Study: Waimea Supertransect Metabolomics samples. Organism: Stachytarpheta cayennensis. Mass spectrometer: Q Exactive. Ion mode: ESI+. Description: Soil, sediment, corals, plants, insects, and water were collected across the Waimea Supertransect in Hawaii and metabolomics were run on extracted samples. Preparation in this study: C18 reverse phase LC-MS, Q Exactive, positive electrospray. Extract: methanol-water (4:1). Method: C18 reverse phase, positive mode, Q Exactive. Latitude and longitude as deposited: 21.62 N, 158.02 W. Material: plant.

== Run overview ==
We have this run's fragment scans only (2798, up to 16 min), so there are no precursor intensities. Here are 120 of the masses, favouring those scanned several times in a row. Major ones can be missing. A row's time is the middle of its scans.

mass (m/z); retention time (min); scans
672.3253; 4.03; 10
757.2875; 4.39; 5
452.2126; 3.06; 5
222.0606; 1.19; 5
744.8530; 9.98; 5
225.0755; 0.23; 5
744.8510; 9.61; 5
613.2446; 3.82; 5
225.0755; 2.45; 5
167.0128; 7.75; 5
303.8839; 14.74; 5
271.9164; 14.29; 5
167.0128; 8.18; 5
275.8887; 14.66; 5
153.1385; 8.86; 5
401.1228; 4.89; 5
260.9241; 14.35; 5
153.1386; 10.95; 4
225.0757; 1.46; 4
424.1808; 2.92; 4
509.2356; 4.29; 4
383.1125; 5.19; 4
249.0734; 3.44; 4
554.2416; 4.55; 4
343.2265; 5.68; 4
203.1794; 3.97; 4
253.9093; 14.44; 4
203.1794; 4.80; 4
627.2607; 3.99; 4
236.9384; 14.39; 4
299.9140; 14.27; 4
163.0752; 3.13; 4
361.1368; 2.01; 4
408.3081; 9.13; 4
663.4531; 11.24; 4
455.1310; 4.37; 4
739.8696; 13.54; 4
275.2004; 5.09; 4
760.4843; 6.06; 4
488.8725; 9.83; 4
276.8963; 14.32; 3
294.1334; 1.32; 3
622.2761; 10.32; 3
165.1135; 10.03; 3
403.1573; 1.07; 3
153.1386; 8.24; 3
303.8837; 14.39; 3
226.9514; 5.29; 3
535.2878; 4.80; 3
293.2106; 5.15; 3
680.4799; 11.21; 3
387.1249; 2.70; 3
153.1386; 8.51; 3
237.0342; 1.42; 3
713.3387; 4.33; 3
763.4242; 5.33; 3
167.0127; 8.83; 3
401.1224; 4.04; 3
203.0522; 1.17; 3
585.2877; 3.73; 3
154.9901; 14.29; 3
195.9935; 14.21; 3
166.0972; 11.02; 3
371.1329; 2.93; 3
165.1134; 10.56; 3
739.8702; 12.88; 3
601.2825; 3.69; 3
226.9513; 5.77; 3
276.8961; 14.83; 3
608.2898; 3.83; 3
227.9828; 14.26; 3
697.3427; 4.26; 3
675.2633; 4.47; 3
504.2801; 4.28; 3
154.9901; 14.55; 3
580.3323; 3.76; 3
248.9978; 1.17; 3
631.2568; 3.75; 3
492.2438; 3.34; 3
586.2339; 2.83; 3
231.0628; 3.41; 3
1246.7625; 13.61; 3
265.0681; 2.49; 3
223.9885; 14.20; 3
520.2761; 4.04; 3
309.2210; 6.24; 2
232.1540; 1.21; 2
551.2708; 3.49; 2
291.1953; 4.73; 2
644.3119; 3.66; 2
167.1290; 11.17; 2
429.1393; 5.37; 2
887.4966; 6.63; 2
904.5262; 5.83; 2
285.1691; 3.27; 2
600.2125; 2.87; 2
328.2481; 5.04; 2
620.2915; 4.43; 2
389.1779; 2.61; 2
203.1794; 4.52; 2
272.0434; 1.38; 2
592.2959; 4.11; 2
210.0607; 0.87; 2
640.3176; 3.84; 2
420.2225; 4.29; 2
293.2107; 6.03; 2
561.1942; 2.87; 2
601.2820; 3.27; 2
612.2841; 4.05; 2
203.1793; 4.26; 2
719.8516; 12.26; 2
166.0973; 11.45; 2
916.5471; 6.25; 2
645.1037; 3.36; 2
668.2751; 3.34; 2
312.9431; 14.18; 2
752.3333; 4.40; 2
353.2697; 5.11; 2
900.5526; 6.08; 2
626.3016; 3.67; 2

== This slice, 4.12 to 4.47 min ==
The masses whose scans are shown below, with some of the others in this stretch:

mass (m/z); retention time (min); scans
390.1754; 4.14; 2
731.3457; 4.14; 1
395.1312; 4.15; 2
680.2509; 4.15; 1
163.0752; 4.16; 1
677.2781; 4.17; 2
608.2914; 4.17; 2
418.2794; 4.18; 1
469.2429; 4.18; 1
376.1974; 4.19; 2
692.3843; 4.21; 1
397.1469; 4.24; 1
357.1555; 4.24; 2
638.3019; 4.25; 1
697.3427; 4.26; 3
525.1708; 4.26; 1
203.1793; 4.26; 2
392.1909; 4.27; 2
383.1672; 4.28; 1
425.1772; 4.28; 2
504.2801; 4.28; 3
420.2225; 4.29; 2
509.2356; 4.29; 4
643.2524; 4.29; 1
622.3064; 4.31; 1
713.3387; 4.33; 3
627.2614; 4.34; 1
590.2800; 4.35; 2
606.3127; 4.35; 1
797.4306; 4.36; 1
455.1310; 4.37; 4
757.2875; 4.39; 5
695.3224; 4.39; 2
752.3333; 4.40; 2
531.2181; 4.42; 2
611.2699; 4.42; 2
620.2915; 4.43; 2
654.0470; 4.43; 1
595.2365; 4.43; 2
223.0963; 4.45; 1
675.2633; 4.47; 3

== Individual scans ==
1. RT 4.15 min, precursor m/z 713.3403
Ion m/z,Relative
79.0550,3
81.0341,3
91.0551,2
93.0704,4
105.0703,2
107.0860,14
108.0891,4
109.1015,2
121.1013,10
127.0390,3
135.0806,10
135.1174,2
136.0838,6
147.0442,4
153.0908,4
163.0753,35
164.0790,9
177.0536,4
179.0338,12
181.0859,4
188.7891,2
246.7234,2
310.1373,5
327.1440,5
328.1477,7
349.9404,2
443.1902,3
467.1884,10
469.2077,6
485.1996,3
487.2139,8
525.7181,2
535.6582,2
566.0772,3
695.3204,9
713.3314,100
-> Low-mass fragments fit 135.1174 C10H15+, 135.0806 C9H11O+, 127.0390 C6H7O3+, 121.1013 C9H13+, 109.1015 C8H13+, 107.0860 C8H11+, 105.0703 C8H9+, 93.0704 C7H9+, 81.0341 C5H5O+.

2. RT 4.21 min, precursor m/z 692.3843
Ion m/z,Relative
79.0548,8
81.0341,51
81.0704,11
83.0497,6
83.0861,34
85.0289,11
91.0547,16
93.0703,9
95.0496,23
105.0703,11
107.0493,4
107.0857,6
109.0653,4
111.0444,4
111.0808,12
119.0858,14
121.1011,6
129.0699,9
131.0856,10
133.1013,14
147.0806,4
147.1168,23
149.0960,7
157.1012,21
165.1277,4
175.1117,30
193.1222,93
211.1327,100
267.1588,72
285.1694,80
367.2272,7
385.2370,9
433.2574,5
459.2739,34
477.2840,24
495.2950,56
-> Likely the lipid MGDG 24:4;O4 (C33H54O14, [M+NH4]+). (p = 0.73).
Peak assignments: 79.0548 C6H7+; 81.0341 C5H5O+; 81.0704 C6H9+; 83.0497 C5H7O+; 83.0861 C6H11+; 85.0289 C4H5O2+; 91.0547 C7H7+; 93.0703 C7H9+; 95.0496 C6H7O+; 105.0703 C8H9+; 107.0493 C7H7O+; 107.0857 C8H11+; 109.0653 C7H9O+; 111.0808 C7H11O+; 119.0858 C9H11+; 121.1011 C9H13+; 129.0699 C10H9+; 131.0856 C10H11+; 133.1013 C10H13+; 147.1168 C11H15+; 149.0960 C10H13O+; 157.1012 C12H13+; 165.1277 C11H17O+; 175.1117 C12H15O+; 193.1222 C12H17O2+; 211.1327 C12H19O3+; 267.1588 C15H23O4+; 285.1694 C15H25O5+; 367.2272 C24H31O3+; 495.2950 C27H43O8+

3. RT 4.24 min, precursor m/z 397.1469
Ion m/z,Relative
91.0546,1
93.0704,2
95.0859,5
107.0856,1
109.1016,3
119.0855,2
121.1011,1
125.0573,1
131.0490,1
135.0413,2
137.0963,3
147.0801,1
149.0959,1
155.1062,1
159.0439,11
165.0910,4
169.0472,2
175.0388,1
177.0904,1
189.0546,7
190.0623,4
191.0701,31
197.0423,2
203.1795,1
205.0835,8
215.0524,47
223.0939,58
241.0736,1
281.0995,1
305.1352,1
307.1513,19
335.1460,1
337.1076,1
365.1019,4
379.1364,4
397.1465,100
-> Ion C17H26NaO9+, likely [M+Na]+ of C17H26O9; structure open. (p = 0.81).
Peak assignments: 95.0859 C7H11+; 109.1016 C8H13+; 137.0963 C9H13O+; 159.0439 C10H7O2+; 165.0910 C10H13O2+; 189.0546 C11H9O3+; 191.0701 C11H11O3+; 205.0835 C10H14NaO3+; 215.0524 C7H12NaO6+; 223.0939 C10H16NaO4+; 307.1513 C15H24NaO5+ (loss of C2H2O4); 379.1364 C17H24NaO8+ (loss of H2O); 397.1465 precursor

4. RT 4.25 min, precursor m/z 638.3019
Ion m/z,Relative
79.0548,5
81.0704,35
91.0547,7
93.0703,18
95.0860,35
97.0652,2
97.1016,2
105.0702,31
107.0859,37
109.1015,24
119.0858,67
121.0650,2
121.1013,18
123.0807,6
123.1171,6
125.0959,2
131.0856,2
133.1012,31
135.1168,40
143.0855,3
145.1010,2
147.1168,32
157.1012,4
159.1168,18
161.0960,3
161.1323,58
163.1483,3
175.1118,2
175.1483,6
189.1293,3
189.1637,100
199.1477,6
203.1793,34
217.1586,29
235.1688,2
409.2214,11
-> Ion C28H48NO15+, likely [M+NH4]+ of C28H44O15; structure open. (p = 0.74).
Peak assignments: 79.0548 C6H7+; 81.0704 C6H9+; 91.0547 C7H7+; 93.0703 C7H9+; 95.0860 C7H11+; 105.0702 C8H9+; 107.0859 C8H11+; 109.1015 C8H13+; 119.0858 C9H11+; 121.1013 C9H13+; 123.0807 C8H11O+; 123.1171 C9H15+; 133.1012 C10H13+; 135.1168 C10H15+; 147.1168 C11H15+; 157.1012 C12H13+; 159.1168 C12H15+; 161.1323 C12H17+; 175.1483 C13H19+; 189.1637 C14H21+; 199.1477 C15H19+; 203.1793 C15H23+; 217.1586 C15H21O+; 409.2214 C22H33O7+

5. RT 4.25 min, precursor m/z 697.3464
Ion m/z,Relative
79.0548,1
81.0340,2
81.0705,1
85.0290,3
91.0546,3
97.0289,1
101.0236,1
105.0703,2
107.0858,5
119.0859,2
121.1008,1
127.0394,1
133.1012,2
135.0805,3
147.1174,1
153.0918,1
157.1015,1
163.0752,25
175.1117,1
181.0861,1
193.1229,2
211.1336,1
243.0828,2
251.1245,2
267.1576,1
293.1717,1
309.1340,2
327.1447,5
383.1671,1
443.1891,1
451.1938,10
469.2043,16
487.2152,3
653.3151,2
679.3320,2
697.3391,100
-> Low-mass fragments fit 153.0918 C9H13O2+, 147.1174 C11H15+, 135.0805 C9H11O+, 133.1012 C10H13+, 127.0394 C6H7O3+, 119.0859 C9H11+, 107.0858 C8H11+, 105.0703 C8H9+, 101.0236 C4H5O3+, 97.0289 C5H5O2+, 91.0546 C7H7+, 85.0290 C4H5O2+, 81.0705 C6H9+, 81.0340 C5H5O+, 79.0548 C6H7+.

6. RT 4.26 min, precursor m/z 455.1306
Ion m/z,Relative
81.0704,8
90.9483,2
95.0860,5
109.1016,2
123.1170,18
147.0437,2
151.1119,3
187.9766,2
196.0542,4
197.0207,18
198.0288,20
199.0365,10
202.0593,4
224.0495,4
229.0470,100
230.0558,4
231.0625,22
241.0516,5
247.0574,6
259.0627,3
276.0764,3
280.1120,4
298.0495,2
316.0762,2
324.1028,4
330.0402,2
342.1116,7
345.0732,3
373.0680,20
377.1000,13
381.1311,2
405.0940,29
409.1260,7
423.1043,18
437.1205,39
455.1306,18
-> Tentative composition C22H24NaO9+. (p = 0.66).
Peak assignments: 81.0704 C6H9+; 95.0860 C7H11+; 123.1170 C9H15+; 197.0207 C10H6NaO3+; 198.0288 C10H7NaO3+•; 199.0365 C10H8NaO3+; 229.0470 C11H10NaO4+; 231.0625 C11H12NaO4+; 247.0574 C11H12NaO5+; 377.1000 C20H18NaO6+ (loss of C2H6O3); 409.1260 C21H22NaO7+ (loss of CH2O2); 423.1043 C21H20NaO8+ (loss of CH4O); 437.1205 C22H22NaO8+ (loss of H2O); 455.1306 precursor

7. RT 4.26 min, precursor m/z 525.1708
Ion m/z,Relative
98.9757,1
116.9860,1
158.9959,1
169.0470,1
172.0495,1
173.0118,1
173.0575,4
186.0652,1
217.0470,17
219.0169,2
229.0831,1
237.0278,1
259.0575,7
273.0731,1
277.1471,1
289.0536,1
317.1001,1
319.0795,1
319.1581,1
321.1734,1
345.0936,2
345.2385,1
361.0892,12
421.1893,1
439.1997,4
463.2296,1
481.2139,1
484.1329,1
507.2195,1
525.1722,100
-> Tentative composition C26H30NaO10+. (p = 0.57).
Peak assignments: 169.0470 C6H10NaO4+; 173.0575 C9H10NaO2+; 217.0470 C10H10NaO4+; 259.0575 C12H12NaO5+; 289.0536 C9H14NaO9+; 319.0795 C14H16NaO7+; 361.0892 C16H18NaO8+; 525.1722 precursor

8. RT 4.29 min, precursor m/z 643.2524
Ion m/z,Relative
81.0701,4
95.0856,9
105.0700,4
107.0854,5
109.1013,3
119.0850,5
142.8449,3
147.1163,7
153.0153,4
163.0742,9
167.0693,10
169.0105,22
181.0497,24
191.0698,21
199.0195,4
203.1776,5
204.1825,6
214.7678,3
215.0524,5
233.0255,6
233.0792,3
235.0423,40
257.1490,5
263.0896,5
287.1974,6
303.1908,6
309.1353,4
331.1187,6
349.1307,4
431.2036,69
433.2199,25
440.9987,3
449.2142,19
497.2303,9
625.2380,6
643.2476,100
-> Low-mass fragments fit 107.0854 C8H11+, 105.0700 C8H9+, 95.0856 C7H11+, 81.0701 C6H9+.

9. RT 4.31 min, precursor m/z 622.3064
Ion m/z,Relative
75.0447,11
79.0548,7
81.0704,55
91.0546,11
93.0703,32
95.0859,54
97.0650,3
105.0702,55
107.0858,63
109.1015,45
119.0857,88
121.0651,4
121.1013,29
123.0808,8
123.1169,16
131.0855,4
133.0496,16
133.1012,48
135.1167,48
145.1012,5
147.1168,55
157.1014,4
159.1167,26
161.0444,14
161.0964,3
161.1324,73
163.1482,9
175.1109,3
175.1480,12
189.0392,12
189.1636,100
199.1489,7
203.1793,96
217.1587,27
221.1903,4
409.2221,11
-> Tentative composition C28H48NO14+. (p = 0.58).
Peak assignments: 75.0447 C3H7O2+; 79.0548 C6H7+; 81.0704 C6H9+; 91.0546 C7H7+; 93.0703 C7H9+; 95.0859 C7H11+; 105.0702 C8H9+; 107.0858 C8H11+; 109.1015 C8H13+; 119.0857 C9H11+; 121.1013 C9H13+; 123.0808 C8H11O+; 123.1169 C9H15+; 133.0496 C5H9O4+; 133.1012 C10H13+; 135.1167 C10H15+; 145.1012 C11H13+; 147.1168 C11H15+; 159.1167 C12H15+; 161.0444 C6H9O5+; 161.1324 C12H17+; 163.1482 C12H19+; 175.1480 C13H19+; 189.0392 C7H9O6+; 189.1636 C14H21+; 199.1489 C15H19+; 203.1793 C15H23+; 217.1587 C15H21O+; 409.2221 C22H33O7+

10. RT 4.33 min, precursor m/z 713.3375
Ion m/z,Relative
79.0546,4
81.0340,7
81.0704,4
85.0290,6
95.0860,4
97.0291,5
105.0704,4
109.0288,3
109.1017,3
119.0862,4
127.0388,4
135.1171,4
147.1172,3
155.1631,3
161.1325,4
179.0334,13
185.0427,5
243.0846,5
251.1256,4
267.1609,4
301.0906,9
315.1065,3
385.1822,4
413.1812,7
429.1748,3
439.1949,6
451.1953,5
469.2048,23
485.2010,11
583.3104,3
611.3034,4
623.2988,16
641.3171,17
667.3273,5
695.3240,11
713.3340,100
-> Low-mass fragments fit 161.1325 C12H17+, 147.1172 C11H15+, 135.1171 C10H15+, 127.0388 C6H7O3+, 119.0862 C9H11+, 109.1017 C8H13+, 109.0288 C6H5O2+, 105.0704 C8H9+, 97.0291 C5H5O2+, 95.0860 C7H11+, 85.0290 C4H5O2+, 81.0704 C6H9+, 81.0340 C5H5O+, 79.0546 C6H7+.

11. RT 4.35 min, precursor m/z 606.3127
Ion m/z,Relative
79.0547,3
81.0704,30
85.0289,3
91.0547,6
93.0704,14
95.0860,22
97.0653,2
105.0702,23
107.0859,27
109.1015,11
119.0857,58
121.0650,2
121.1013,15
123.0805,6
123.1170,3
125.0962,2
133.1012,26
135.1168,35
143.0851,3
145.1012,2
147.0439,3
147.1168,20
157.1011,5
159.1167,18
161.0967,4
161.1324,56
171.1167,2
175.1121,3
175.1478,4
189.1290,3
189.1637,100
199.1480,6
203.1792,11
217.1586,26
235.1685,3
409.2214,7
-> Tentative composition C28H48NO13+. (p = 0.50).
Peak assignments: 81.0704 C6H9+; 91.0547 C7H7+; 93.0704 C7H9+; 95.0860 C7H11+; 105.0702 C8H9+; 107.0859 C8H11+; 109.1015 C8H13+; 119.0857 C9H11+; 121.1013 C9H13+; 123.0805 C8H11O+; 133.1012 C10H13+; 135.1168 C10H15+; 147.1168 C11H15+; 157.1011 C12H13+; 159.1167 C12H15+; 161.1324 C12H17+; 189.1637 C14H21+; 199.1480 C15H19+; 203.1792 C15H23+; 217.1586 C15H21O+; 409.2214 C22H33O7+

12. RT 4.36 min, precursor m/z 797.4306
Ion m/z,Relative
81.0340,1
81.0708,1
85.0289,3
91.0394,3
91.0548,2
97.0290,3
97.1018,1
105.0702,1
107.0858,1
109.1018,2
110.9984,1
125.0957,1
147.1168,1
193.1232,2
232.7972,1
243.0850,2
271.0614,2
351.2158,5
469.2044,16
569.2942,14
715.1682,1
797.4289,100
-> Low-mass fragments fit 147.1168 C11H15+, 109.1018 C8H13+, 107.0858 C8H11+, 105.0702 C8H9+, 97.1018 C7H13+, 97.0290 C5H5O2+, 91.0548 C7H7+, 91.0394 C3H7O3+, 85.0289 C4H5O2+, 81.0340 C5H5O+.

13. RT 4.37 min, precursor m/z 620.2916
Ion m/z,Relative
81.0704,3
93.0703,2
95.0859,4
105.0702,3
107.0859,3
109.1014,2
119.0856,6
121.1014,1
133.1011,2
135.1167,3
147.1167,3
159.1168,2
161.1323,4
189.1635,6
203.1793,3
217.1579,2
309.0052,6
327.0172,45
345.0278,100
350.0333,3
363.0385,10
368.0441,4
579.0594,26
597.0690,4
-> Tentative composition C28H46NO14+. This scan alone may not settle the call.

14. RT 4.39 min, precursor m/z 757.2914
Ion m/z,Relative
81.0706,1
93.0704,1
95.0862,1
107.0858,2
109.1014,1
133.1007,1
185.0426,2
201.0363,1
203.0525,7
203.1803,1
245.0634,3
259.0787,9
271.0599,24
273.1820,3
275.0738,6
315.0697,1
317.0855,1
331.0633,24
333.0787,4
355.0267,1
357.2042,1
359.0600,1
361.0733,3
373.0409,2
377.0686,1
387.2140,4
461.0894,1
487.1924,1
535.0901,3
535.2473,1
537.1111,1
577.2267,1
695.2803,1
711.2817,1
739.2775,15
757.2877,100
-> Ion C33H50NaO18+, likely [M+Na]+ of C33H50O18; structure open. (p = 0.78).
Peak assignments: 81.0706 C6H9+; 93.0704 C7H9+; 95.0862 C7H11+; 107.0858 C8H11+; 109.1014 C8H13+; 185.0426 C6H10NaO5+; 203.0525 C6H12NaO6+; 203.1803 C15H23+; 245.0634 C8H14NaO7+; 259.0787 C9H16NaO7+; 271.0599 C15H11O5+; 273.1820 C16H26NaO2+; 275.0738 C9H16NaO8+; 315.0697 C11H16NaO9+; 331.0633 C11H16NaO10+; 333.0787 C11H18NaO10+; 355.0267 C12H12NaO11+; 359.0600 C12H16NaO11+; 373.0409 C14H13O12+; 377.0686 C12H18NaO12+; 387.2140 C21H32NaO5+; 535.0901 C18H24NaO17+; 739.2775 C33H48NaO17+ (loss of H2O); 757.2877 precursor

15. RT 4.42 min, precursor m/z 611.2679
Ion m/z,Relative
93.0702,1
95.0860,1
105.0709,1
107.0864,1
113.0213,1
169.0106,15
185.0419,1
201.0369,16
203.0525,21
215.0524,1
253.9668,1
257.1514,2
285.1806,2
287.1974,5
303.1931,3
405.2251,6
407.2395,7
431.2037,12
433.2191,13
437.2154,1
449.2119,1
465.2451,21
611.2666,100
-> Ion C28H44NaO13+, likely [M+Na]+ of C28H44O13; structure open. (p = 0.87).
Peak assignments: 93.0702 C7H9+; 95.0860 C7H11+; 105.0709 C8H9+; 107.0864 C8H11+; 113.0213 C3H6NaO3+; 169.0106 C5H6NaO5+; 185.0419 C6H10NaO5+; 201.0369 C6H10NaO6+; 203.0525 C6H12NaO6+; 215.0524 C7H12NaO6+; 257.1514 C15H22NaO2+; 303.1931 C17H28NaO3+; 405.2251 C21H34NaO6+; 431.2037 C22H32NaO7+; 433.2191 C22H34NaO7+; 437.2154 C21H34NaO8+; 465.2451 C23H38NaO8+; 611.2666 precursor

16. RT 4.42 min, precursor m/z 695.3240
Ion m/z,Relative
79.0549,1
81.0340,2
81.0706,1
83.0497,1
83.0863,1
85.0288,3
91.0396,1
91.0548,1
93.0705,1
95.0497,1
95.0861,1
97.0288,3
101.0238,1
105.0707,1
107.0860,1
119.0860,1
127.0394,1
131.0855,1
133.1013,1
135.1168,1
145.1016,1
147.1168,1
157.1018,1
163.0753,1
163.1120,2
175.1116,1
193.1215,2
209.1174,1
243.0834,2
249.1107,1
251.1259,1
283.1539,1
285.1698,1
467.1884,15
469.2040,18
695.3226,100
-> Tentative composition C33H52NaO14+. (p = 0.56).
Peak assignments: 79.0549 C6H7+; 81.0340 C5H5O+; 81.0706 C6H9+; 83.0863 C6H11+; 85.0288 C4H5O2+; 91.0396 C3H7O3+; 91.0548 C7H7+; 93.0705 C7H9+; 95.0497 C6H7O+; 97.0288 C5H5O2+; 101.0238 C4H5O3+; 107.0860 C8H11+; 119.0860 C9H11+; 127.0394 C6H7O3+; 131.0855 C10H11+; 133.1013 C10H13+; 135.1168 C10H15+; 145.1016 C11H13+; 147.1168 C11H15+; 157.1018 C12H13+; 163.0753 C10H11O2+; 163.1120 C11H15O+; 175.1116 C12H15O+; 243.0834 C9H16NaO6+; 249.1107 C12H18NaO4+; 251.1259 C12H20NaO4+; 283.1539 C15H23O5+; 285.1698 C15H25O5+; 467.1884 C21H32NaO10+; 469.2040 C21H34NaO10+; 695.3226 precursor

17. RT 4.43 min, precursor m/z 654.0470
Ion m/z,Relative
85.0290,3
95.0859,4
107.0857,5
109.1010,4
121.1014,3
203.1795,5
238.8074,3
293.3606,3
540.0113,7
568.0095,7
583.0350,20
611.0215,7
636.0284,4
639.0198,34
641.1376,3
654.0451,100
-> Low-mass fragments fit 121.1014 C9H13+, 109.1010 C8H13+, 107.0857 C8H11+, 95.0859 C7H11+, 85.0290 C4H5O2+.

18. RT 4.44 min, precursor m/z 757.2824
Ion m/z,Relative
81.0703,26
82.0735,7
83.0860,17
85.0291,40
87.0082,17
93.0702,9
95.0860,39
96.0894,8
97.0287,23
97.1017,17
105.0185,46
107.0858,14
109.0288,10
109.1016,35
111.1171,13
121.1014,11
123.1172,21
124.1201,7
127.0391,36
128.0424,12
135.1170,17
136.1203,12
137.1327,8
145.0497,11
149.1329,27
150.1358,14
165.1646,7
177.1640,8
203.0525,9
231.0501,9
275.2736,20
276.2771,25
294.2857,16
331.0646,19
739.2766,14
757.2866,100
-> Low-mass fragments fit 165.1646 C12H21+, 149.1329 C11H17+, 145.0497 C6H9O4+, 137.1327 C10H17+, 135.1170 C10H15+, 127.0391 C6H7O3+, 123.1172 C9H15+, 121.1014 C9H13+, 111.1171 C8H15+, 109.1016 C8H13+, 109.0288 C6H5O2+, 107.0858 C8H11+, 105.0185 C3H5O4+, 97.1017 C7H13+, 97.0287 C5H5O2+, 95.0860 C7H11+, 93.0702 C7H9+, 87.0082 C3H3O3+, 85.0291 C4H5O2+, 83.0860 C6H11+, 81.0703 C6H9+.

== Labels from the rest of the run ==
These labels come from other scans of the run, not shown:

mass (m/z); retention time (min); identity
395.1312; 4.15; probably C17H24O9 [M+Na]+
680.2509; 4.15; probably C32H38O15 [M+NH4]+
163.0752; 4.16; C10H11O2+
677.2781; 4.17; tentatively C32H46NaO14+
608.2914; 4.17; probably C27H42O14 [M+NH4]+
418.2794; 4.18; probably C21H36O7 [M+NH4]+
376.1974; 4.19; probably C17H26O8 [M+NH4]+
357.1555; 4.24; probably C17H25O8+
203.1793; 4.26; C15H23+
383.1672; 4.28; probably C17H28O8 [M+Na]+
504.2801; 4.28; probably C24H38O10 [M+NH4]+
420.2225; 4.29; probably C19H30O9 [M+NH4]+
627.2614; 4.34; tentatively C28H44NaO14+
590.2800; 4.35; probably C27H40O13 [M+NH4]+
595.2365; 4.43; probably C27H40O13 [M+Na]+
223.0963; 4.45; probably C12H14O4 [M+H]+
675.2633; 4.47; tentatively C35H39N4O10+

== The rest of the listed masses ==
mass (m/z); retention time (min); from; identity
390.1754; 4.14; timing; probably [M+NH4]+ of the molecule that gives 395.1312 (C17H24O9)
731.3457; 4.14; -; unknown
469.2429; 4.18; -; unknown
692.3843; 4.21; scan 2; likely MGDG 24:4;O4, C33H54O14 [M+NH4]+
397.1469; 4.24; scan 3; probably C17H26O9 [M+Na]+
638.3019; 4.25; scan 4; probably C28H44O15 [M+NH4]+
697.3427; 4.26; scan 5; unknown
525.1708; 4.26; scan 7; tentatively C26H30NaO10+
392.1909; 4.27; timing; probably [M+NH4]+ of the molecule that gives 397.1469 (C17H26O9)
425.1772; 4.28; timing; probably [M+Na]+ of the molecule that gives 420.2225 (C19H30O9)
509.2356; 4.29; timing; probably [M+Na]+ of the molecule that gives 504.2801 (C24H38O10)
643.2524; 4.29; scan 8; unknown
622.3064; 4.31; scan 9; tentatively C28H48NO14+
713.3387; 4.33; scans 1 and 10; unknown
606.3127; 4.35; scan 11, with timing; probably [M+NH4]+ of the molecule that gives 611.2699 (C28H44O13)
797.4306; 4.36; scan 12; unknown
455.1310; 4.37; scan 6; tentatively C22H24NaO9+
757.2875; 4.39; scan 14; probably C33H50O18 [M+Na]+
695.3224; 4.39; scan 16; tentatively C33H52NaO14+
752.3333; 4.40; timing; probably [M+NH4]+ of the molecule that gives 757.2875 (C33H50O18)
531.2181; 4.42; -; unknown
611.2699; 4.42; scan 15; probably C28H44O13 [M+Na]+
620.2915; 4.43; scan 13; tentatively C28H46NO14+
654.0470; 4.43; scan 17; unknown

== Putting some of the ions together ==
- At 4.15 min, 2 masses probably come from one molecule, C17H24O9: 395.1312 [M+Na]+ and 390.1754 [M+NH4]+.
- At 4.24 min, 2 masses probably come from one molecule, C17H26O9: 397.1469 [M+Na]+ and 392.1909 [M+NH4]+.
- At 4.28 min, 2 masses probably come from one molecule, C24H38O10: 504.2801 [M+NH4]+ and 509.2356 [M+Na]+.
- At 4.29 min, 2 masses probably come from one molecule, C19H30O9: 420.2225 [M+NH4]+ and 425.1772 [M+Na]+.
- At 4.39 min, 2 masses probably come from one molecule, C33H50O18: 757.2875 [M+Na]+ and 752.3333 [M+NH4]+.
- At 4.42 min, 2 masses probably come from one molecule, C28H44O13: 611.2699 [M+Na]+ and 606.3127 [M+NH4]+.